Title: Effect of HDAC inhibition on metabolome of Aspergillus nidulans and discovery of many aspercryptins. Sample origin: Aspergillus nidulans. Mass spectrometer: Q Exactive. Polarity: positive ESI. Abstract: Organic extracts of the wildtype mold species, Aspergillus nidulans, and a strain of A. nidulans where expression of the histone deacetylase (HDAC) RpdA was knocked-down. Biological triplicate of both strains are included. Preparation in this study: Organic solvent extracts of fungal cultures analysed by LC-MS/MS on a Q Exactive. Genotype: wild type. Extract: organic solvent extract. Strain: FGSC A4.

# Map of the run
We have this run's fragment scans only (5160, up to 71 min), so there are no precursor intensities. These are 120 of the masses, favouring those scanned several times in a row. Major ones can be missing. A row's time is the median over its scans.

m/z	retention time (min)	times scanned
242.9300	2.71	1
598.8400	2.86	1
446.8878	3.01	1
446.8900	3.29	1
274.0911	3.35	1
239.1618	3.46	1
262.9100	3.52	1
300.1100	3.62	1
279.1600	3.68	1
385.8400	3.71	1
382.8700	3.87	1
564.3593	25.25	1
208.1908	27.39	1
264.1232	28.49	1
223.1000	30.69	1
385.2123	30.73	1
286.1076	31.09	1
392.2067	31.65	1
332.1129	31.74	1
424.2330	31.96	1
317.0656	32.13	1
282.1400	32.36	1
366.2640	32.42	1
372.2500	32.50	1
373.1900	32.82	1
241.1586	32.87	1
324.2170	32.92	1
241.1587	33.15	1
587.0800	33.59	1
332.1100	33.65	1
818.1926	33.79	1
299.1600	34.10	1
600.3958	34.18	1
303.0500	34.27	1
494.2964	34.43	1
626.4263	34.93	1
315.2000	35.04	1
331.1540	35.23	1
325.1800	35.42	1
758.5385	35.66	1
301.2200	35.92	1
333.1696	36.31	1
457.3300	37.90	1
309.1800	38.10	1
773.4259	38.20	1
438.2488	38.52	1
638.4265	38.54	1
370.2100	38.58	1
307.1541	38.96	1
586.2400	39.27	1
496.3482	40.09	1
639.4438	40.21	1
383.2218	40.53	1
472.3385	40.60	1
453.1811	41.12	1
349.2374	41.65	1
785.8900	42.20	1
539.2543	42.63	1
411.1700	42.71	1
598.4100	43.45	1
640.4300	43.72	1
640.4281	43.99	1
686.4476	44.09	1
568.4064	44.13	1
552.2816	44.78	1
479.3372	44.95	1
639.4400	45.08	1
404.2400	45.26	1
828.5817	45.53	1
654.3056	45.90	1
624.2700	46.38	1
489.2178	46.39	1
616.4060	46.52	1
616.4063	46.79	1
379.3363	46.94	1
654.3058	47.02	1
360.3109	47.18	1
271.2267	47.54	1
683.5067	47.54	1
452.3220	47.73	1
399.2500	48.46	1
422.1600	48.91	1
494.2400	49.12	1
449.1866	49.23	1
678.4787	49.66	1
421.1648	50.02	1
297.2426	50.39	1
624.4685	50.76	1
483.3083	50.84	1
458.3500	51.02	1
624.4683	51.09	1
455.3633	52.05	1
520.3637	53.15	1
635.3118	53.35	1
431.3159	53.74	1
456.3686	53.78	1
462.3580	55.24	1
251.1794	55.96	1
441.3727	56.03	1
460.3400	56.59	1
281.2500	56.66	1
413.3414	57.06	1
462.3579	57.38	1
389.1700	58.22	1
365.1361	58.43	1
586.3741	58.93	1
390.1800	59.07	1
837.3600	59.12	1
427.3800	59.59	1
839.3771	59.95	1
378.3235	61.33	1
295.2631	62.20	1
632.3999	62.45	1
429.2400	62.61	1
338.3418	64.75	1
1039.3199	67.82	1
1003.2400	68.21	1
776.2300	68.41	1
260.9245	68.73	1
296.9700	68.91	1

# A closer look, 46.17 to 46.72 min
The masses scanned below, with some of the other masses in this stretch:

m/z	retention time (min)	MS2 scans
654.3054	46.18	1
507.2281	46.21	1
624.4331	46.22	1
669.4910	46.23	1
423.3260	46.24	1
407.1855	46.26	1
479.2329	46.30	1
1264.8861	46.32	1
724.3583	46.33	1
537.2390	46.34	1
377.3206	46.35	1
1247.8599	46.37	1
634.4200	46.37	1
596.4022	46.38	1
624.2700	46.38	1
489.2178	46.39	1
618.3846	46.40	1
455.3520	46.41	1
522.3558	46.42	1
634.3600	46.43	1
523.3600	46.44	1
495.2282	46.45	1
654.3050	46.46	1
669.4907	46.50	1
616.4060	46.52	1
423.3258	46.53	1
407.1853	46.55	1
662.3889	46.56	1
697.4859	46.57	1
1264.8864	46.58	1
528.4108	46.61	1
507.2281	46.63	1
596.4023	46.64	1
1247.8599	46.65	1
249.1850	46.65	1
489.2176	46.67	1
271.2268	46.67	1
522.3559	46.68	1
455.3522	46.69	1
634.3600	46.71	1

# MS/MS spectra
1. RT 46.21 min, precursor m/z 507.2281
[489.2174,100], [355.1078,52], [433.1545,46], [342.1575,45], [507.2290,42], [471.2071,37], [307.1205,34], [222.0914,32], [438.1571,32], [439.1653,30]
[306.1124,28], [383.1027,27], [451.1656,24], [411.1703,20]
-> Ion formula probably C32H31N2O4+.
Ranked candidates for C32H30N2O4 [M+H]+: Demethylasterriquinone B1, C=CC(C)(C)c1[nH]c2ccccc2c1C1=C(O)C(=O)C(c2c[nH]c3c(CC=C(C)C)cccc23)=C(O)C1=O, p=0.46 | Asterriquinone CT5, CC(C)=CCc1[nH]c2ccccc2c1C1=C(O)C(=O)C(c2c(CC=C(C)C)[nH]c3ccccc23)=C(O)C1=O, p=0.06 | C=CC(C)(C)c1[nH]c2ccccc2c1C1=C(O)C(=O)C(c2cc3cccc(CC=C(C)C)c3[nH]2)=C(O)C1=O, p=0.03 | none of these, p=0.45
Assigned peaks: 222.0914 C15H12NO+ | 306.1124 C19H16NO3+ | 307.1205 C19H17NO3+• | 342.1575 C19H22N2O4+• | 355.1078 C22H15N2O3+ | 383.1027 C23H15N2O4+ | 411.1703 C26H23N2O3+ | 433.1545 C28H21N2O3+ | 438.1571 C27H22N2O4+• | 439.1653 C27H23N2O4+ | 451.1656 C28H23N2O4+ | 471.2071 C32H27N2O2+ | 489.2174 C32H29N2O3+ | 507.2290 precursor

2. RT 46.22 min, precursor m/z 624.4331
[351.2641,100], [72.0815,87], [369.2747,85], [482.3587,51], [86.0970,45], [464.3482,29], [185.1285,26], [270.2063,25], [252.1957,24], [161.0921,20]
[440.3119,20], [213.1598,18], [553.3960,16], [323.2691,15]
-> Tentatively emericellamide F, CCCCCCCCC(C)C1CC(=O)NCC(=O)NC(C(C)C)C(=O)NC(CC(C)C)C(=O)NC(C)C(=O)NC(C)C(=O)O1 or a related isomer (C32H57N5O7, [M+H]+). Class: Peptidomimetics.
Ranked candidates for C32H57N5O7 [M+H]+: emericellamide F, CCCCCCCCC(C)C1CC(=O)NCC(=O)NC(C(C)C)C(=O)NC(CC(C)C)C(=O)NC(C)C(=O)NC(C)C(=O)O1, p=0.24 | emericellamide E, CCCCCCCCCC1OC(=O)C(C)NC(=O)C(C)NC(=O)C(CC(C)C)NC(=O)C(C(C)C)NC(=O)CNC(=O)C1C, p=0.11 | none of these, p=0.65
Assigned peaks: 72.0815 C4H10N+ | 86.0970 C5H12N+ | 161.0921 C6H13N2O3+ | 185.1285 C9H17N2O2+ | 213.1598 C11H21N2O2+ | 252.1957 C15H26NO2+ | 270.2063 C15H28NO3+ | 440.3119 C23H42N3O5+ | 464.3482 C26H46N3O4+ | 482.3587 C26H48N3O5+ | 553.3960 C29H53N4O6+

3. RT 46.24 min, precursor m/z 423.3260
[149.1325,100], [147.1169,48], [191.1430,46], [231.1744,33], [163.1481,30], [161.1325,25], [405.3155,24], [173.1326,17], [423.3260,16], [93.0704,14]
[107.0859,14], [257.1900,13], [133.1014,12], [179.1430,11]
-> Ion formula C29H43O2+; adduct and structure open.
Assigned peaks: 93.0704 C7H9+ | 107.0859 C8H11+ | 133.1014 C10H13+ | 147.1169 C11H15+ | 149.1325 C11H17+ | 161.1325 C12H17+ | 163.1481 C12H19+ | 173.1326 C13H17+ | 179.1430 C12H19O+ | 191.1430 C13H19O+ | 231.1744 C16H23O+ | 257.1900 C18H25O+ | 405.3155 C29H41O+ | 423.3260 precursor

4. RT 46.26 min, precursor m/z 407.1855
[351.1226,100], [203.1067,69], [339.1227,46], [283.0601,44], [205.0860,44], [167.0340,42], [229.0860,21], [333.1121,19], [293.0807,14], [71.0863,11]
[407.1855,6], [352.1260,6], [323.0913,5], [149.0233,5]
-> C25H27O5+; most likely C25H26O5 as [M+H]+. No structure assigned.
Assigned peaks: 71.0863 C5H11+ | 149.0233 C8H5O3+ | 167.0340 C8H7O4+ | 203.1067 C13H15O2+ | 205.0860 C12H13O3+ | 229.0860 C14H13O3+ | 283.0601 C16H11O5+ | 293.0807 C18H13O4+ | 323.0913 C19H15O5+ | 333.1121 C21H17O4+ | 339.1227 C20H19O5+ | 351.1226 C21H19O5+ | 407.1855 precursor

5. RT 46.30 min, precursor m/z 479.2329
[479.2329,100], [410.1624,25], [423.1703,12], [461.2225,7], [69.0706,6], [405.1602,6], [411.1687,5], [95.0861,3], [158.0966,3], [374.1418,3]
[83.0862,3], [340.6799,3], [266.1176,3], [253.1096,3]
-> C31H31N2O3+ fits the precursor's mass; [M+H]+ of C31H30N2O3. Structure not assigned.
Assigned peaks: 69.0706 C5H9+ | 83.0862 C6H11+ | 95.0861 C7H11+ | 158.0966 C11H12N+ | 253.1096 C16H15NO2+• | 266.1176 C17H16NO2+ | 374.1418 C26H18N2O+• | 405.1602 C27H21N2O2+ | 410.1624 C26H22N2O3+• | 423.1703 C27H23N2O3+ | 461.2225 C31H29N2O2+ | 479.2329 precursor

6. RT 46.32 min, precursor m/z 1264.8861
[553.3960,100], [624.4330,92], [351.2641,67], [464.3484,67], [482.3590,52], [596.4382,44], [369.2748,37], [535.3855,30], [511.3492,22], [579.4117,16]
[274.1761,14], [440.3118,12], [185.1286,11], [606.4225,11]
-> Ion formula C64H118N11O14+; adduct and structure open. Another ion of the same compound would help confirm this. Some main peaks are unassigned, so the spectrum may be mixed.

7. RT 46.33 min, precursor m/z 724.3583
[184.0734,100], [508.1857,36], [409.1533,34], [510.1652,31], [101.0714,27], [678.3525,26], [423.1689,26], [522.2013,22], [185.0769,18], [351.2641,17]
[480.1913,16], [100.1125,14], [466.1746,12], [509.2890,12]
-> Mass differences fit CH2O2 to 678.3525. Small ions: 101.0714 C4H9N2O+, 100.1125 C6H14N+.

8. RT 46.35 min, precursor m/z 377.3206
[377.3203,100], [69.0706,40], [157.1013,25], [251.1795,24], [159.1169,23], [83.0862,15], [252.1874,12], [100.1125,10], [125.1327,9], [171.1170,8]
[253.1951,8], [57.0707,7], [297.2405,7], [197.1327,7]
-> C28H41+; most likely C28H44O2 as [M+H-2H2O]+. No structure assigned. Class: Steroids and steroid derivatives.
Ranked candidates for C28H44O2 [M+H-2H2O]+: 5,6-Epoxyergosterol, CC(C)C(C)C=CC(C)C1CCC2C3=CC4OC45CC(O)CCC5(C)C3CCC21C, p=0.10 | CC(C)C(C)C=CC(C)C1CCC2C3=CCC4(O)CC(O)CCC4(C)C3=CCC21C (in silico), p=0.04 | CC(C)C(C)C=CC(C)C1CCC2C3=CC(O)C4=CC(O)CCC4(C)C3CCC21C (in silico), p=0.04 | none of these, p=0.82
Assigned peaks: 57.0707 C4H9+ | 69.0706 C5H9+ | 83.0862 C6H11+ | 125.1327 C9H17+ | 157.1013 C12H13+ | 159.1169 C12H15+ | 171.1170 C13H15+ | 197.1327 C15H17+ | 251.1795 C19H23+ | 252.1874 C19H24+• | 253.1951 C19H25+ | 377.3203 precursor

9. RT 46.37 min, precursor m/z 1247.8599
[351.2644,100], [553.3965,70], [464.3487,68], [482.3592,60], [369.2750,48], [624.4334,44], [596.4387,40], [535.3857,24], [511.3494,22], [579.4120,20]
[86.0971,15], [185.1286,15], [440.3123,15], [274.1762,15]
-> Ion formula C64H115N10O14+; adduct and structure open. Class: Peptidomimetics.
Ranked candidates for C32H57N5O7 [2M+H]+: emericellamide F, CCCCCCCCC(C)C1CC(=O)NCC(=O)NC(C(C)C)C(=O)NC(CC(C)C)C(=O)NC(C)C(=O)NC(C)C(=O)O1, p=0.14 | emericellamide E, CCCCCCCCCC1OC(=O)C(C)NC(=O)C(C)NC(=O)C(CC(C)C)NC(=O)C(C(C)C)NC(=O)CNC(=O)C1C, p=0.03 | none of these, p=0.83
Assigned peaks: 86.0971 C5H12N+ | 185.1286 C9H17N2O2+ | 274.1762 C12H24N3O4+ | 351.2644 C20H35N2O3+ | 369.2750 C20H37N2O4+

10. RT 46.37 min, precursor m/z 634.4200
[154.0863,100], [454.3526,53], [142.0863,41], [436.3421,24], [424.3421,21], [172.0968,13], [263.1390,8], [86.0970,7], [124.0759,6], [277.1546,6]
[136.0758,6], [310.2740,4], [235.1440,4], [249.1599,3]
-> Small ions: 124.0759 C7H10NO+, 86.0970 C5H12N+.

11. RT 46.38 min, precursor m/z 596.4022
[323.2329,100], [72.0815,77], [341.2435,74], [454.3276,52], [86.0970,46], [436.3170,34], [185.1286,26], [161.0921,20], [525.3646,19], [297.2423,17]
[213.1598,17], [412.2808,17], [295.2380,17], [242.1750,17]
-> C30H54N5O7+; most likely C30H53N5O7 as [M+H]+. No structure assigned. Class: Peptidomimetics.
Assigned peaks: 72.0815 C4H10N+ | 86.0970 C5H12N+ | 161.0921 C6H13N2O3+ | 185.1286 C9H17N2O2+ | 213.1598 C11H21N2O2+ | 242.1750 C13H24NO3+ | 295.2380 C17H31N2O2+ | 297.2423 C18H33O3+ | 323.2329 C18H31N2O3+ | 341.2435 C18H33N2O4+ | 412.2808 C21H38N3O5+ | 436.3170 C24H42N3O4+ | 454.3276 C24H44N3O5+ | 525.3646 C27H49N4O6+

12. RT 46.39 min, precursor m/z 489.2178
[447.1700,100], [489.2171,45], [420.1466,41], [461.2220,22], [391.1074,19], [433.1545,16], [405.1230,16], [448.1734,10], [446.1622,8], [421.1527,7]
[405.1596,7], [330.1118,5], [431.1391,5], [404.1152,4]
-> Ion C25H26FN8O2+; neutral C25H25FN8O2, RDBE 17; structure open.
Assigned peaks: 391.1074 C18H12FN8O2+ | 405.1230 C19H14FN8O2+ | 420.1466 C20H17FN8O2+• | 431.1391 C21H16FN8O2+ | 433.1545 C21H18FN8O2+ | 447.1700 C22H20FN8O2+ | 461.2220 C24H26FN8O+ | 489.2171 precursor

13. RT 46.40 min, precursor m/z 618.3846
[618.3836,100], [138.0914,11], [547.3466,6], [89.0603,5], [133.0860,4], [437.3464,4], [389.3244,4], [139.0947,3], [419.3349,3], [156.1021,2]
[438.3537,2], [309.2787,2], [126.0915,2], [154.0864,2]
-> C30H53N5NaO7+; most likely C30H53N5O7 as [M+Na]+. No structure assigned. Class: Peptidomimetics. Another ion of the same compound would help confirm this.
Assigned peaks: 126.0915 C7H12NO+ | 138.0914 C8H12NO+ | 154.0864 C8H12NO2+ | 156.1021 C8H14NO2+ | 437.3464 C22H46N4NaO3+ | 438.3537 C21H48N3O6+ | 547.3466 C27H48N4NaO6+ | 618.3836 precursor

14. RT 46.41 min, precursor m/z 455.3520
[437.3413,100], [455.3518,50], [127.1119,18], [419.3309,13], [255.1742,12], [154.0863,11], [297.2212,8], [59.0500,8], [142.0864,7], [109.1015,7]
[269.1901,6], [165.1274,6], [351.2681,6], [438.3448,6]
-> Ion formula C30H47O3+; adduct and structure open.
Assigned peaks: 59.0500 C3H7O+ | 109.1015 C8H13+ | 127.1119 C8H15O+ | 165.1274 C11H17O+ | 255.1742 C18H23O+ | 269.1901 C19H25O+ | 297.2212 C21H29O+ | 351.2681 C25H35O+ | 419.3309 C30H43O+ | 437.3413 C30H45O2+ | 455.3518 precursor

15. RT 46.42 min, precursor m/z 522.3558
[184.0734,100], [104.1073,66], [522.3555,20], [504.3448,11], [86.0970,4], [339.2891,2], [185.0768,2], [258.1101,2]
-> LPC 18:1, C26H52NO7P, [M+H]+; lysophosphatidylcholine by its class-specific fragments. Double-bond position and branching are not determined.
Assigned peaks: 104.1073 C5H14NO+ | 184.0734 C5H15NO4P+ | 504.3448 C26H51NO6P+ | 522.3555 precursor

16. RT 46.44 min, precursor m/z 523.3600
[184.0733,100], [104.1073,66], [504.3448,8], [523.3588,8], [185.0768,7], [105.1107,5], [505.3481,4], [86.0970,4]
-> Ion formula C26H53NO7P+; adduct and structure open. Class: Glycerophospholipids. What was isolated is the M+1 isotope of that ion.

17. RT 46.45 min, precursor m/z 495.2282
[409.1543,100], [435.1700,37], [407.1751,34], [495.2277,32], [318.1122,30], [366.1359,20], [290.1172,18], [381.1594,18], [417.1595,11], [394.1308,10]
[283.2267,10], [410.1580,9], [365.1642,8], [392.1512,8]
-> Candidate ion formulas, none certain: C23H35N4O6S+ 0.11.

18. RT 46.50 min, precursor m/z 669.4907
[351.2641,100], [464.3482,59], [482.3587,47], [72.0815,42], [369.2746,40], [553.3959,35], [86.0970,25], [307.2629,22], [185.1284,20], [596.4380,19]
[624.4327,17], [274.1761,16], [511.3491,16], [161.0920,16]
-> C34H65N6O7+; most likely C34H61N5O7 as [M+NH4]+. No structure assigned. Class: Peptidomimetics.
Assigned peaks: 72.0815 C4H10N+ | 86.0970 C5H12N+ | 161.0920 C6H13N2O3+ | 185.1284 C9H17N2O2+ | 274.1761 C12H24N3O4+ | 511.3491 C26H47N4O6+ | 553.3959 C29H53N4O6+ | 596.4380 C31H58N5O6+ | 624.4327 C32H58N5O7+

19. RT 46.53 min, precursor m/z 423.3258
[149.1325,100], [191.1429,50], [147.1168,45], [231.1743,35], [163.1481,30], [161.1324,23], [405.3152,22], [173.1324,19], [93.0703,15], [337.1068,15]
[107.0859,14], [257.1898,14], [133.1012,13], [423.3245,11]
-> Ion formula C29H43O2+; adduct and structure open.
Assigned peaks: 93.0703 C7H9+ | 107.0859 C8H11+ | 133.1012 C10H13+ | 147.1168 C11H15+ | 149.1325 C11H17+ | 161.1324 C12H17+ | 163.1481 C12H19+ | 173.1324 C13H17+ | 191.1429 C13H19O+ | 231.1743 C16H23O+ | 257.1898 C18H25O+ | 405.3152 C29H41O+ | 423.3245 precursor

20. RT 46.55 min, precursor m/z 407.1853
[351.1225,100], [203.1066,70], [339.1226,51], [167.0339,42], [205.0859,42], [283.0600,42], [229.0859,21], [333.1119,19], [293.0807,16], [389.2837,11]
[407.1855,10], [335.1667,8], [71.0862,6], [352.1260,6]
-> Ion formula C25H27O5+; adduct and structure open.
Assigned peaks: 71.0862 C5H11+ | 167.0339 C8H7O4+ | 203.1066 C13H15O2+ | 205.0859 C12H13O3+ | 229.0859 C14H13O3+ | 283.0600 C16H11O5+ | 293.0807 C18H13O4+ | 333.1119 C21H17O4+ | 335.1667 C22H23O3+ | 339.1226 C20H19O5+ | 351.1225 C21H19O5+ | 407.1855 precursor

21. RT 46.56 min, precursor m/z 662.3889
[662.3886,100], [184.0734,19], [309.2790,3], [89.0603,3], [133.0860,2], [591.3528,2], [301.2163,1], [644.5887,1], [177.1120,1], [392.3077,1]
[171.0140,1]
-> Small ions: 89.0603 C4H9O2+. Candidate ion formulas, none certain: C36H56NO10+ 0.13; C29H61NO13P+ 0.09.

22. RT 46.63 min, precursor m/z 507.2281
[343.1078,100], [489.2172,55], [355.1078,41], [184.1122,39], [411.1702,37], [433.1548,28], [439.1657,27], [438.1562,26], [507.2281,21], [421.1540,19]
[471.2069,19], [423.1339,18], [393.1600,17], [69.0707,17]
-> C32H31N2O4+; most likely C32H30N2O4 as [M+H]+. No structure assigned.
Assigned peaks: 69.0707 C5H9+ | 184.1122 C13H14N+ | 343.1078 C21H15N2O3+ | 355.1078 C22H15N2O3+ | 393.1600 C26H21N2O2+ | 411.1702 C26H23N2O3+ | 423.1339 C26H19N2O4+ | 433.1548 C28H21N2O3+ | 439.1657 C27H23N2O4+ | 471.2069 C32H27N2O2+ | 489.2172 C32H29N2O3+ | 507.2281 precursor

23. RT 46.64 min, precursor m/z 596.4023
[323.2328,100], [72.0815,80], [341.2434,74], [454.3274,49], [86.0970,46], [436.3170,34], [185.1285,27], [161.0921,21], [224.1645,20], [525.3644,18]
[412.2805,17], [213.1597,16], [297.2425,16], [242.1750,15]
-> C30H54N5O7+; most likely C30H53N5O7 as [M+H]+. No structure assigned. Class: Peptidomimetics.
Assigned peaks: 72.0815 C4H10N+ | 86.0970 C5H12N+ | 161.0921 C6H13N2O3+ | 185.1285 C9H17N2O2+ | 213.1597 C11H21N2O2+ | 224.1645 C13H22NO2+ | 242.1750 C13H24NO3+ | 297.2425 C18H33O3+ | 412.2805 C21H38N3O5+ | 436.3170 C24H42N3O4+ | 454.3274 C24H44N3O5+ | 525.3644 C27H49N4O6+

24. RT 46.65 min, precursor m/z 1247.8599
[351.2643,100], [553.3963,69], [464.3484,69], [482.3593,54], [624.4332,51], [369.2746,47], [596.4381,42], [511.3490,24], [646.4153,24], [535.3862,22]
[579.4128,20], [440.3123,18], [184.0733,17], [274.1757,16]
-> Ion formula C64H115N10O14+; adduct and structure open. Class: Peptidomimetics.
Assigned peaks: 351.2643 C20H35N2O3+

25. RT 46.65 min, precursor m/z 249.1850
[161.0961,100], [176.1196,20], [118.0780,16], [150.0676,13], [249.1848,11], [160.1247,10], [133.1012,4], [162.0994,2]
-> Ion formula C16H25O2+; adduct and structure open.
Assigned peaks: 118.0780 C9H10+• | 150.0676 C9H10O2+• | 160.1247 C12H16+• | 161.0961 C11H13O+ | 176.1196 C12H16O+• | 249.1848 precursor

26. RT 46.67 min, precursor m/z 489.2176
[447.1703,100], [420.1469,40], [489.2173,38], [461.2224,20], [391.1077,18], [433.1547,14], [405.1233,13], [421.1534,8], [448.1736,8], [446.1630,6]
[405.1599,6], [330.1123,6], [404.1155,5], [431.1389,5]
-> Ion formula C32H29N2O3+; adduct and structure open. Another ion of the same compound would help confirm this.
Assigned peaks: 330.1123 C21H16NO3+ | 391.1077 C25H15N2O3+ | 405.1233 C26H17N2O3+ | 405.1599 C27H21N2O2+ | 420.1469 C27H20N2O3+• | 431.1389 C28H19N2O3+ | 433.1547 C28H21N2O3+ | 447.1703 C29H23N2O3+ | 461.2224 C31H29N2O2+ | 489.2173 precursor

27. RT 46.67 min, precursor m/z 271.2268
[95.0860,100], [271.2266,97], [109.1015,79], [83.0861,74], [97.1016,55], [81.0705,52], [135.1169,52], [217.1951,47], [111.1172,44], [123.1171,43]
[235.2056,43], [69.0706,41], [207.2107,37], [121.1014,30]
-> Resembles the [M+H]+ spectrum of FA 16:1 (m/z 255.2319); the precursor differs by +O. (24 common, 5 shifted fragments) Ion C16H31O3+, neutral C16H30O3. Reads as an extra oxygen (hydroxylated or oxidized form). The formula is firmer than the structure.
Assigned peaks: 69.0706 C5H9+ | 81.0705 C6H9+ | 83.0861 C6H11+ | 95.0860 C7H11+ | 97.1016 C7H13+ | 109.1015 C8H13+ | 111.1172 C8H15+ | 121.1014 C9H13+ | 123.1171 C9H15+ | 135.1169 C10H15+ | 235.2056 C16H27O+ | 271.2266 precursor

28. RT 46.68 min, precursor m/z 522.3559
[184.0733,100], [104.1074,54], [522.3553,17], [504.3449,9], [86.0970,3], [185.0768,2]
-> LPC 18:1, C26H52NO7P, [M+H]+; lysophosphatidylcholine by its class-specific fragments.
Assigned peaks: 104.1074 C5H14NO+ | 184.0733 C5H15NO4P+ | 504.3449 C26H51NO6P+ | 522.3553 precursor

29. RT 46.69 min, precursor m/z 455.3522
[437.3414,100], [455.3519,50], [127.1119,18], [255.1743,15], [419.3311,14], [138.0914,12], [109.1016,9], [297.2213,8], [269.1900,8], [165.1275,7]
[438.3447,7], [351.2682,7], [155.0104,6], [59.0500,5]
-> Ion formula C30H47O3+; adduct and structure open.
Assigned peaks: 59.0500 C3H7O+ | 109.1016 C8H13+ | 127.1119 C8H15O+ | 165.1275 C11H17O+ | 255.1743 C18H23O+ | 269.1900 C19H25O+ | 297.2213 C21H29O+ | 351.2682 C25H35O+ | 419.3311 C30H43O+ | 437.3414 C30H45O2+ | 455.3519 precursor

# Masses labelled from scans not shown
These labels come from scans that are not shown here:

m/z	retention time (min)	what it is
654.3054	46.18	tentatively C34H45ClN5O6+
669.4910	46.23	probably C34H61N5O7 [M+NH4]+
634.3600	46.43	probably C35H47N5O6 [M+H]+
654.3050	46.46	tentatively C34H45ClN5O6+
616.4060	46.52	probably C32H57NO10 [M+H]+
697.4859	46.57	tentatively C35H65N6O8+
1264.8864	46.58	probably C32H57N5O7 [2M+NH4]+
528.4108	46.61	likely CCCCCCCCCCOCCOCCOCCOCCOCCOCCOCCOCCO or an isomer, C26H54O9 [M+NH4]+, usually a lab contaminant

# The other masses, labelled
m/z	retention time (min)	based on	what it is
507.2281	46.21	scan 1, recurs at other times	tentatively C32H31N2O4+ (perhaps background, or a peak's tail)
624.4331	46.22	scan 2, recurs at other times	tentatively emericellamide F or an isomer, C32H57N5O7 [M+H]+ (perhaps background, or a peak's tail)
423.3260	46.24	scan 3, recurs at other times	C29H43O2+ (perhaps background, or a peak's tail)
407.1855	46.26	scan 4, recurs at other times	probably C25H26O5 [M+H]+ (perhaps background, or a peak's tail)
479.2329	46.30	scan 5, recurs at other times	probably C31H30N2O3 [M+H]+ (perhaps background, or a peak's tail)
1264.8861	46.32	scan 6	probably C64H118N11O14+ (the spectrum may be mixed)
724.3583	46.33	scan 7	unassigned
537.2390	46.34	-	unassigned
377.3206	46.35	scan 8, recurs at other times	probably C28H44O2 [M+H-2H2O]+ (perhaps background, or a peak's tail)
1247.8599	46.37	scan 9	C64H115N10O14+
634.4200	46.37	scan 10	unassigned
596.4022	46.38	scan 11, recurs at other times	probably C30H53N5O7 [M+H]+ (perhaps background, or a peak's tail)
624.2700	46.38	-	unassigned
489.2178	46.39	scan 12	C25H26FN8O2+
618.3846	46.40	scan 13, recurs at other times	probably C30H53N5O7 [M+Na]+ (perhaps background, or a peak's tail)
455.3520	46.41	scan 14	C30H47O3+
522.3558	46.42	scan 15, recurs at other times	LPC 18:1, C26H52NO7P [M+H]+ (perhaps background, or a peak's tail)
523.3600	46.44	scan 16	perhaps an isotope peak of C26H53NO7P+
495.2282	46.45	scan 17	unassigned
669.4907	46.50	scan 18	probably C34H61N5O7 [M+NH4]+
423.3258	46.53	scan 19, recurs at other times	C29H43O2+ (perhaps background, or a peak's tail)
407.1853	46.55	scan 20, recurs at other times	C25H27O5+ (perhaps background, or a peak's tail)
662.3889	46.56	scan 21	unassigned
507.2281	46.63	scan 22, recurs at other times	probably C32H30N2O4 [M+H]+ (perhaps background, or a peak's tail)
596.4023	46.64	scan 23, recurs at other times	probably C30H53N5O7 [M+H]+ (perhaps background, or a peak's tail)
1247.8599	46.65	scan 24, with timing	probably [2M+H]+ of the molecule that gives 1264.8864 (C32H57N5O7)
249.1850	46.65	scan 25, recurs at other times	C16H25O2+ (perhaps background, or a peak's tail)
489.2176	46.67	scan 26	probably C32H29N2O3+
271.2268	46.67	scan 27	probably C16H30O3 [M+H]+
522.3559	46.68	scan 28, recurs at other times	LPC 18:1, C26H52NO7P [M+H]+ (perhaps background, or a peak's tail)
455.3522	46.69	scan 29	C30H47O3+
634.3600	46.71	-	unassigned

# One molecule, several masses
- At 46.58 min, 2 masses probably come from one molecule, C32H57N5O7: 1264.8864 [2M+NH4]+ and 1247.8599 [2M+H]+.